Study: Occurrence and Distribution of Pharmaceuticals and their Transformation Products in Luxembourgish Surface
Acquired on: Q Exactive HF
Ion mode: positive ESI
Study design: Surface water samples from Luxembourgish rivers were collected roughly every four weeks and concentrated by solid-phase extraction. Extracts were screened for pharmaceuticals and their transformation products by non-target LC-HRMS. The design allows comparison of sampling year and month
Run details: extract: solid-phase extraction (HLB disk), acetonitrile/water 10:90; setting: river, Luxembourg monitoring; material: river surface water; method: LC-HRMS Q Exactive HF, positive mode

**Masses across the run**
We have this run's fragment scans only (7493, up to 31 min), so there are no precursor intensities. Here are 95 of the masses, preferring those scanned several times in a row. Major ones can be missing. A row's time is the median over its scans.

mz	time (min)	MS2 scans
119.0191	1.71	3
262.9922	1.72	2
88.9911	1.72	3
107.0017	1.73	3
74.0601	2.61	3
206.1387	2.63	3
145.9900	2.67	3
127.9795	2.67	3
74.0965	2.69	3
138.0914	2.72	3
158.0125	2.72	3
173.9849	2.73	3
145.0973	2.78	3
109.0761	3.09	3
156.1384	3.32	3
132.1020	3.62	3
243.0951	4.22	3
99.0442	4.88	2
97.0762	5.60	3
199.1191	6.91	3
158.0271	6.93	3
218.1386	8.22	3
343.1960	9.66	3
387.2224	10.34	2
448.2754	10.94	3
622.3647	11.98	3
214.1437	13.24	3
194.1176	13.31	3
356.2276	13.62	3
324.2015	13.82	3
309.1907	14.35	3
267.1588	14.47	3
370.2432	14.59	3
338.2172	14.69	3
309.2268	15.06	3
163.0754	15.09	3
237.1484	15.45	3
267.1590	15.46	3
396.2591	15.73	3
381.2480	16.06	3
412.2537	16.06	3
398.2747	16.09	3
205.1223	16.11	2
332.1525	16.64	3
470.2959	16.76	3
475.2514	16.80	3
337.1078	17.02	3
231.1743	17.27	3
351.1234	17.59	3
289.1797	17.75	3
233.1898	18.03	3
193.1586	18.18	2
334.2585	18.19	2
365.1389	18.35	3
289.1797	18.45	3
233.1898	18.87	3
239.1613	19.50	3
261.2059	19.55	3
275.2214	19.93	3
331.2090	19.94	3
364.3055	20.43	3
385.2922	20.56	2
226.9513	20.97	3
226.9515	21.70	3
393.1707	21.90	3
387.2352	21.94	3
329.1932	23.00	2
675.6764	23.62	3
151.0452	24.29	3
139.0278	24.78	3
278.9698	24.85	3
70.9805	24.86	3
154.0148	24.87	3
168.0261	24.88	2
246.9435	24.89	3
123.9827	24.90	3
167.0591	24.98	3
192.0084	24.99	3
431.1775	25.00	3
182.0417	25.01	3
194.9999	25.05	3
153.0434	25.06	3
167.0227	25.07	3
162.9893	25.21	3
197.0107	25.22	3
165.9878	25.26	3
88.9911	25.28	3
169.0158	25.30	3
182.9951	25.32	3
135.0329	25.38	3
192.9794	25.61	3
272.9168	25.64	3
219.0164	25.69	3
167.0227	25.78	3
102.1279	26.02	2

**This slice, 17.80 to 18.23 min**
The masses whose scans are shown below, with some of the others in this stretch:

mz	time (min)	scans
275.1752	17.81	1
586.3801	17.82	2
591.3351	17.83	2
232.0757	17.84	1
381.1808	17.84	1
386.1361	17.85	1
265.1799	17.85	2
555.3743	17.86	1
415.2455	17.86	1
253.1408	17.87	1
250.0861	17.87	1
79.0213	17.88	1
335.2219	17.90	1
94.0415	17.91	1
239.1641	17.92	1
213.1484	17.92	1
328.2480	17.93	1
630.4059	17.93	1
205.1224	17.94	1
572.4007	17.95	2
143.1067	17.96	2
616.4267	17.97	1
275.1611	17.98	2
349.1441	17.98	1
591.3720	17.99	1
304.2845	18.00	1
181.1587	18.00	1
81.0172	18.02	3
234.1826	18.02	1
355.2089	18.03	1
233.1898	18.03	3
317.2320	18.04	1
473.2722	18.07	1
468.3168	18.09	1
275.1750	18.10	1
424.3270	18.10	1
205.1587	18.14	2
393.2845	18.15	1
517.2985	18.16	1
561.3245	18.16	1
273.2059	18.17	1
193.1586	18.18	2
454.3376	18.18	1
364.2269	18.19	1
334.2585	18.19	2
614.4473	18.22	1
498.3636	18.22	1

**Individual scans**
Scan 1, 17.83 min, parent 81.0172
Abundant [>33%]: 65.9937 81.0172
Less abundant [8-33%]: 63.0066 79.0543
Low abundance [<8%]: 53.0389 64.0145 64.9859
Losses from the precursor: H2O to 63.0066.

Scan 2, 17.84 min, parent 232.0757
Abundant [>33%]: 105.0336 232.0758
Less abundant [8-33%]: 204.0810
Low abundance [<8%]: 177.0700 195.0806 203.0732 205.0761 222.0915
[M+H-H2O]+ of C16H11NO2, probably 2-Cyano-3,3-diphenylacrylic acid, N#CC(C(=O)O)=C(c1ccccc1)c1ccccc1. Confidence 0.80.
Fragment ions: 232.0758 C16H10NO+ precursor; 204.0810 C15H10N+; 177.0700 C14H9+; 105.0336 C7H5O+
Candidates for C16H11NO2 [M+H-H2O]+, with the chance of each: 2-Cyano-3,3-diphenylacrylic acid, N#CC(C(=O)O)=C(c1ccccc1)c1ccccc1 80%; not listed 20%

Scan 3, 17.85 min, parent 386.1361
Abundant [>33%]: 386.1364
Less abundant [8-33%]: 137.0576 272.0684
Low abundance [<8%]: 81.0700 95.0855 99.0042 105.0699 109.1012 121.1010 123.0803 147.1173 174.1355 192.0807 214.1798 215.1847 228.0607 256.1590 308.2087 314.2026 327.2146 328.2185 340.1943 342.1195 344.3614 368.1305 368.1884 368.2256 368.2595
C22H21NNaO4+; most likely C22H21NO4 as [M+Na]+. No structure assigned. This ion alone may not settle the call. Confidence 0.92.
Fragment ions: 386.1364 C22H21NNaO4+ precursor; 272.0684 C16H11NNaO2+; 192.0807 C14H10N+; 137.0576 C6H10NaO2+

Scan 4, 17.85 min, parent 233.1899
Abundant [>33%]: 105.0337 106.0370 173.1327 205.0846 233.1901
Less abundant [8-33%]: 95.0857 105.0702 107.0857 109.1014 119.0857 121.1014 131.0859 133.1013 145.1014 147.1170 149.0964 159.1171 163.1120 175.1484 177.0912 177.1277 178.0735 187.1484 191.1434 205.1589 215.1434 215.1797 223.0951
Composition C16H25O+; not identified further. Confidence 1.00.
Fragment ions: 233.1901 C16H25O+ precursor; 215.1797 C16H23+; 205.1589 C14H21O+; 191.1434 C13H19O+; 187.1484 C14H19+; 177.1277 C12H17O+; 175.1484 C13H19+; 173.1327 C13H17+; 163.1120 C11H15O+; 159.1171 C12H15+; 149.0964 C10H13O+; 147.1170 C11H15+; 145.1014 C11H13+; 133.1013 C10H13+; 131.0859 C10H11+; 121.1014 C9H13+; 119.0857 C9H11+; 109.1014 C8H13+; 107.0857 C8H11+; 105.0702 C8H9+; 105.0337 C7H5O+; 95.0857 C7H11+

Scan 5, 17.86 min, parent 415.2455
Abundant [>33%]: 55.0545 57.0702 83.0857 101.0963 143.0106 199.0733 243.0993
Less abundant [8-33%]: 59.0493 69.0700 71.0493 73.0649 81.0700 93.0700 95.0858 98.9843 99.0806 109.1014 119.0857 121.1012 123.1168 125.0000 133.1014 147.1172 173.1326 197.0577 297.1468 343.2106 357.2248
C18H40O8P+; most likely C18H39O8P as [M+H]+. No structure assigned. Confidence 0.98.
Fragment ions: 297.1468 C12H26O6P+; 243.0993 C8H20O6P+; 199.0733 C6H16O5P+; 197.0577 C6H14O5P+; 173.1326 C13H17+; 147.1172 C11H15+; 143.0106 C2H8O5P+; 133.1014 C10H13+; 125.0000 C2H6O4P+; 123.1168 C9H15+; 121.1012 C9H13+; 119.0857 C9H11+; 109.1014 C8H13+; 101.0963 C6H13O+; 99.0806 C6H11O+; 98.9843 H4O4P+; 95.0858 C7H11+; 93.0700 C7H9+; 83.0857 C6H11+; 81.0700 C6H9+; 73.0649 C4H9O+; 71.0493 C4H7O+; 69.0700 C5H9+; 59.0493 C3H7O+; 57.0702 C4H9+; 55.0545 C4H7+
Candidates for C18H39O8P [M+H]+, with the chance of each: bis(2-butoxyethyl) 2-(3-hydroxybutoxy)ethyl phosphate, CCCCOCCOP(=O)(OCCOCCCC)OCCOCCC(C)O 24%; bis(2-butoxyethyl) 2-(4-hydroxybutoxy)ethyl phosphate, CCCCOCCOP(=O)(OCCOCCCC)OCCOCCCCO 11%; bis(2-butoxyethyl) 2-(2-hydroxybutoxy)ethyl phosphate, CCCCOCCOP(=O)(OCCOCCCC)OCCOCC(O)CC (in silico) 4%; not listed 61%

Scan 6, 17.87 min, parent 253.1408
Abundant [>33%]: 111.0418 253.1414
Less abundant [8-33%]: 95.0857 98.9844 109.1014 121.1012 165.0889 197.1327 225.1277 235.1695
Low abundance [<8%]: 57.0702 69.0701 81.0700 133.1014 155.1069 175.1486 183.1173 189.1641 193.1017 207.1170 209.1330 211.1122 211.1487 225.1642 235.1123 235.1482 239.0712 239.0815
Tentatively 3-butanoyloxyoctanoic acid, CCCCCC(CC(=O)O)OC(=O)CCC or a related isomer (C12H22O4, [M+Na]+). Confidence 0.50.
Fragment ions: 253.1414 C12H22NaO4+ precursor; 165.0889 C8H14NaO2+; 155.1069 C9H15O2+; 133.1014 C10H13+; 121.1012 C9H13+; 111.0418 C4H8NaO2+; 109.1014 C8H13+; 95.0857 C7H11+; 81.0700 C6H9+; 69.0701 C5H9+; 57.0702 C4H9+
Candidates for C12H22O4 [M+Na]+, with the chance of each: 3-butanoyloxyoctanoic acid, CCCCCC(CC(=O)O)OC(=O)CCC 43%; not listed 57%

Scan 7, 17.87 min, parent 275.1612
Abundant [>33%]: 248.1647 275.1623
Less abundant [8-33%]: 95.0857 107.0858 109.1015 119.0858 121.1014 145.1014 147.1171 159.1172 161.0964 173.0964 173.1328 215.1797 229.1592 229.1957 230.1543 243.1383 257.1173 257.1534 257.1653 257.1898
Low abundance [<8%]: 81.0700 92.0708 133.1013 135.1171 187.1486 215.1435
Best ion formula, uncertain: C15H24NaO3+. This ion alone may not settle the call. Confidence 0.85.
Fragment ions: 275.1623 C15H24NaO3+ precursor; 215.1435 C15H19O+; 187.1486 C14H19+; 173.1328 C13H17+; 173.0964 C12H13O+; 161.0964 C11H13O+; 159.1172 C12H15+; 147.1171 C11H15+; 145.1014 C11H13+; 135.1171 C10H15+; 133.1013 C10H13+; 121.1014 C9H13+; 119.0858 C9H11+; 109.1015 C8H13+; 107.0858 C8H11+; 95.0857 C7H11+; 81.0700 C6H9+

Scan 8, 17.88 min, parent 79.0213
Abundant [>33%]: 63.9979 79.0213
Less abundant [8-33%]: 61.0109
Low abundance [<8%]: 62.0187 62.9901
C2H6OS, seen as [M+H]+; assigned to Dimethyl sulfoxide, C[S+](C)[O-]. Confidence 0.90.
Fragment ions: 79.0213 C2H7OS+ precursor; 61.0109 C2H5S+
Candidates for C2H6OS [M+H]+, with the chance of each: Dimethyl sulfoxide, C[S+](C)[O-] 90%; not listed 10%

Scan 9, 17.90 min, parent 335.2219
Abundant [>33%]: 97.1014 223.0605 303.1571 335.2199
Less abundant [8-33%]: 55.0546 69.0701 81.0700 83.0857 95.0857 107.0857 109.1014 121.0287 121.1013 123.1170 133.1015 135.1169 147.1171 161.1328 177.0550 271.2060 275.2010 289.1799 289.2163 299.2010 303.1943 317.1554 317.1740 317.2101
Losses from the precursor: 2 H2O to 299.2010, CH2O2 to 289.2163, C2H6O to 289.1799, CH2O2 + H2O to 271.2060. Low-mass fragments fit 161.1328 C12H17+, 147.1171 C11H15+, 135.1169 C10H15+, 133.1015 C10H13+, 123.1170 C9H15+, 121.1013 C9H13+, 109.1014 C8H13+, 107.0857 C8H11+, 97.1014 C7H13+, 95.0857 C7H11+, 83.0857 C6H11+, 81.0700 C6H9+, 69.0701 C5H9+, 55.0546 C4H7+.

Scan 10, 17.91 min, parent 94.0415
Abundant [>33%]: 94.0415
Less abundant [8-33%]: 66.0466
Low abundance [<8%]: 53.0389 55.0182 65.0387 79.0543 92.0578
Losses from the precursor: CO to 66.0466. Low-mass fragments fit 65.0387 C5H5+, 53.0389 C4H5+.

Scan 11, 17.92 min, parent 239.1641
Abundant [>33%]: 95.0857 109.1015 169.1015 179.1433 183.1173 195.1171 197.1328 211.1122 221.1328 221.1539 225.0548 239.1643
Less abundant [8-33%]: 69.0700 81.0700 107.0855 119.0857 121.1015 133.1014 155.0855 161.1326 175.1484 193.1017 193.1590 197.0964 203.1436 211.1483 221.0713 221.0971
Best ion formula, uncertain: C14H23O3+. Confidence 0.85.
Fragment ions: 239.1643 C14H23O3+ precursor; 221.1539 C14H21O2+; 203.1436 C14H19O+; 193.1590 C13H21O+; 179.1433 C12H19O+; 175.1484 C13H19+; 169.1015 C13H13+; 161.1326 C12H17+; 155.0855 C12H11+; 133.1014 C10H13+; 121.1015 C9H13+; 119.0857 C9H11+; 109.1015 C8H13+; 107.0855 C8H11+; 95.0857 C7H11+; 81.0700 C6H9+; 69.0700 C5H9+
Candidates for C14H22O3 [M+H]+, with the chance of each: CC1(C)CC2C(=O)CC(O)C3OC3(C)CCC21 6%; 3-dec-4-enyloxolane-2,5-dione, CCCCCC=CCCCC1CC(=O)OC1=O 4%; not listed 90%

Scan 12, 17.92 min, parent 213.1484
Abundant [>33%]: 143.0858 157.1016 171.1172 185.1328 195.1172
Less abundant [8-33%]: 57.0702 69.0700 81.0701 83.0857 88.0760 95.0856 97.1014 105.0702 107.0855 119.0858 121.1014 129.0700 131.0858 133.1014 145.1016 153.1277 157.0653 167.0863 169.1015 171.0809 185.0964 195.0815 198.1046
Best ion formula, uncertain: C12H21O3+.

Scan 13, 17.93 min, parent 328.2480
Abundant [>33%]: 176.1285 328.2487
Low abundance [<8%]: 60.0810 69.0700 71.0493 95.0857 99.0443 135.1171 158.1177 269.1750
Composition C18H34NO4+; not identified further. Confidence 1.00.
Fragment ions: 328.2487 C18H34NO4+ precursor; 269.1750 C15H25O4+; 176.1285 C8H18NO3+; 99.0443 C5H7O2+; 60.0810 C3H10N+

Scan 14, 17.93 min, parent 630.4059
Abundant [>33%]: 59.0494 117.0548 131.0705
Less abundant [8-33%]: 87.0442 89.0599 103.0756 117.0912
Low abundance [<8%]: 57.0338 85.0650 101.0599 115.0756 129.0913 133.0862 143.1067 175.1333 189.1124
C29H60NO13+; most likely C29H56O13 as [M+NH4]+. No structure assigned. Confidence 0.86.
Fragment ions: 133.0862 C6H13O3+; 131.0705 C6H11O3+; 117.0912 C6H13O2+; 117.0548 C5H9O3+; 103.0756 C5H11O2+; 89.0599 C4H9O2+; 87.0442 C4H7O2+; 59.0494 C3H7O+

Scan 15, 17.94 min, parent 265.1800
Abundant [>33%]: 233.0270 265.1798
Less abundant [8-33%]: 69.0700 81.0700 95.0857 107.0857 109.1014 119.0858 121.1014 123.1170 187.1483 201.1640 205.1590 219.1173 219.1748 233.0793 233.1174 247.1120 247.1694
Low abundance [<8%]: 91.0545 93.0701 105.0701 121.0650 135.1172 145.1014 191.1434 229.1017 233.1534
Composition C16H25O3+; not identified further. Confidence 1.00.
Fragment ions: 265.1798 C16H25O3+ precursor; 247.1694 C16H23O2+; 233.1534 C15H21O2+; 219.1748 C15H23O+; 205.1590 C14H21O+; 201.1640 C15H21+; 191.1434 C13H19O+; 187.1483 C14H19+; 145.1014 C11H13+; 135.1172 C10H15+; 123.1170 C9H15+; 121.1014 C9H13+; 121.0650 C8H9O+; 119.0858 C9H11+; 109.1014 C8H13+; 107.0857 C8H11+; 105.0701 C8H9+; 95.0857 C7H11+; 93.0701 C7H9+; 91.0545 C7H7+; 81.0700 C6H9+; 69.0700 C5H9+

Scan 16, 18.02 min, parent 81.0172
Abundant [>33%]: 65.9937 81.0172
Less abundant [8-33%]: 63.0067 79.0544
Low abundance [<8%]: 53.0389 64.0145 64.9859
Losses from the precursor: H2O to 63.0067.

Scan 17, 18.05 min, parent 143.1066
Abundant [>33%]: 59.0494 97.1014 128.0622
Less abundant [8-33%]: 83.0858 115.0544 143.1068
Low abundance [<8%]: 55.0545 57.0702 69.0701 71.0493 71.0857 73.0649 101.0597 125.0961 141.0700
C8H15O2+; most likely C8H14O2 as [M+H]+. No structure assigned.

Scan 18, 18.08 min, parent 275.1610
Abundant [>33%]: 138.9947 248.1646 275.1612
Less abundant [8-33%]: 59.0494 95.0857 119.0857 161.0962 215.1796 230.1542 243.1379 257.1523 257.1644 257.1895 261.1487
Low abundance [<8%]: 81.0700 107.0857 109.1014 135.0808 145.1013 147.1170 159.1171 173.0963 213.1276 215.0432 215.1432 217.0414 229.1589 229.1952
Best ion formula, uncertain: C15H24NaO3+. This ion alone may not settle the call.

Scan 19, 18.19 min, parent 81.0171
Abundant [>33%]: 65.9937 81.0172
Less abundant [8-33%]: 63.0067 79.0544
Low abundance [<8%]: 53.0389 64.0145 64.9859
Losses from the precursor: H2O to 63.0067.

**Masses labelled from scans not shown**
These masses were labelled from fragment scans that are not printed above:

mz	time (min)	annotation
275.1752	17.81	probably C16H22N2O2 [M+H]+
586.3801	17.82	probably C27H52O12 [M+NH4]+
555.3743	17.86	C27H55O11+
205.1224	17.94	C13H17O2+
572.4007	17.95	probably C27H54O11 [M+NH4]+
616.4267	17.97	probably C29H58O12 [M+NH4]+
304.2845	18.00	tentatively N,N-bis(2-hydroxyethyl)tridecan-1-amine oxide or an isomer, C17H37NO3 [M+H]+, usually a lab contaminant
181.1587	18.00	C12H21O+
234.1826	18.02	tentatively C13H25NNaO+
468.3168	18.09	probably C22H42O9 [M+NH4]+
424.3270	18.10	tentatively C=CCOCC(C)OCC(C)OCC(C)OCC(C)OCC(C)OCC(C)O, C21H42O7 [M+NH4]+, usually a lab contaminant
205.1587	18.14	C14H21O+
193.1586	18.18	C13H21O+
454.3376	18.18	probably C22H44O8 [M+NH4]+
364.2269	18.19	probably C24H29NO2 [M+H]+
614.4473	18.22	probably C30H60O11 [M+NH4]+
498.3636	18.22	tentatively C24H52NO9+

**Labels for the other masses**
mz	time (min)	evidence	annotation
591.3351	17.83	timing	probably [M+Na]+ of the molecule that gives 586.3801 (C27H52O12)
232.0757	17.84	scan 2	likely 2-Cyano-3,3-diphenylacrylic acid, C16H11NO2 [M+H-H2O]+
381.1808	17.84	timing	probably [M+NH4]+ of the molecule that gives 386.1361 (C22H21NO4)
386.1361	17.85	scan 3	probably C22H21NO4 [M+Na]+
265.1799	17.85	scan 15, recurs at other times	C16H25O3+ (perhaps background, or a peak's tail)
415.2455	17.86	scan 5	probably C18H39O8P [M+H]+
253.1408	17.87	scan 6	tentatively 3-butanoyloxyoctanoic acid or an isomer, C12H22O4 [M+Na]+
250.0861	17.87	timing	probably [M+H]+ of the molecule that gives 232.0757 (likely 2-Cyano-3,3-diphenylacrylic acid)
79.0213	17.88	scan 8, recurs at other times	Dimethyl sulfoxide, C2H6OS [M+H]+, usually a lab contaminant (perhaps background, or a peak's tail)
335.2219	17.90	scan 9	unassigned
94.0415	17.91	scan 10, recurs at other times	unassigned (perhaps background, or a peak's tail)
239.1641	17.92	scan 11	tentatively C14H23O3+
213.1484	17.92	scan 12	tentatively C12H21O3+
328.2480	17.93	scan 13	C18H34NO4+
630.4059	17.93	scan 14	probably C29H56O13 [M+NH4]+
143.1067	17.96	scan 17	probably C8H14O2 [M+H]+
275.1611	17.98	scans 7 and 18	tentatively C15H24NaO3+
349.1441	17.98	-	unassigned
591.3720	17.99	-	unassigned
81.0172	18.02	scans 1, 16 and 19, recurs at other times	unassigned (perhaps background, or a peak's tail)
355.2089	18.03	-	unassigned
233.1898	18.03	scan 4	C16H25O+
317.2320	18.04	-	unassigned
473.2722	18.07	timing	probably [M+Na]+ of the molecule that gives 468.3168 (C22H42O9)
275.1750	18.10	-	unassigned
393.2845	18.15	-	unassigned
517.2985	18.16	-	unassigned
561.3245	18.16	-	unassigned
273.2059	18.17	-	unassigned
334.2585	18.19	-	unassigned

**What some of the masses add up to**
- At 17.82 min, 2 masses probably come from one molecule, C27H52O12: 586.3801 [M+NH4]+ and 591.3351 [M+Na]+.
- At 17.84 min, 2 masses probably come from one molecule, likely 2-Cyano-3,3-diphenylacrylic acid (C16H11NO2): 232.0757 [M+H-H2O]+ and 250.0861 [M+H]+.
- At 17.85 min, 2 masses probably come from one molecule, C22H21NO4: 386.1361 [M+Na]+ and 381.1808 [M+NH4]+.
- At 18.09 min, 2 masses probably come from one molecule, C22H42O9: 468.3168 [M+NH4]+ and 473.2722 [M+Na]+.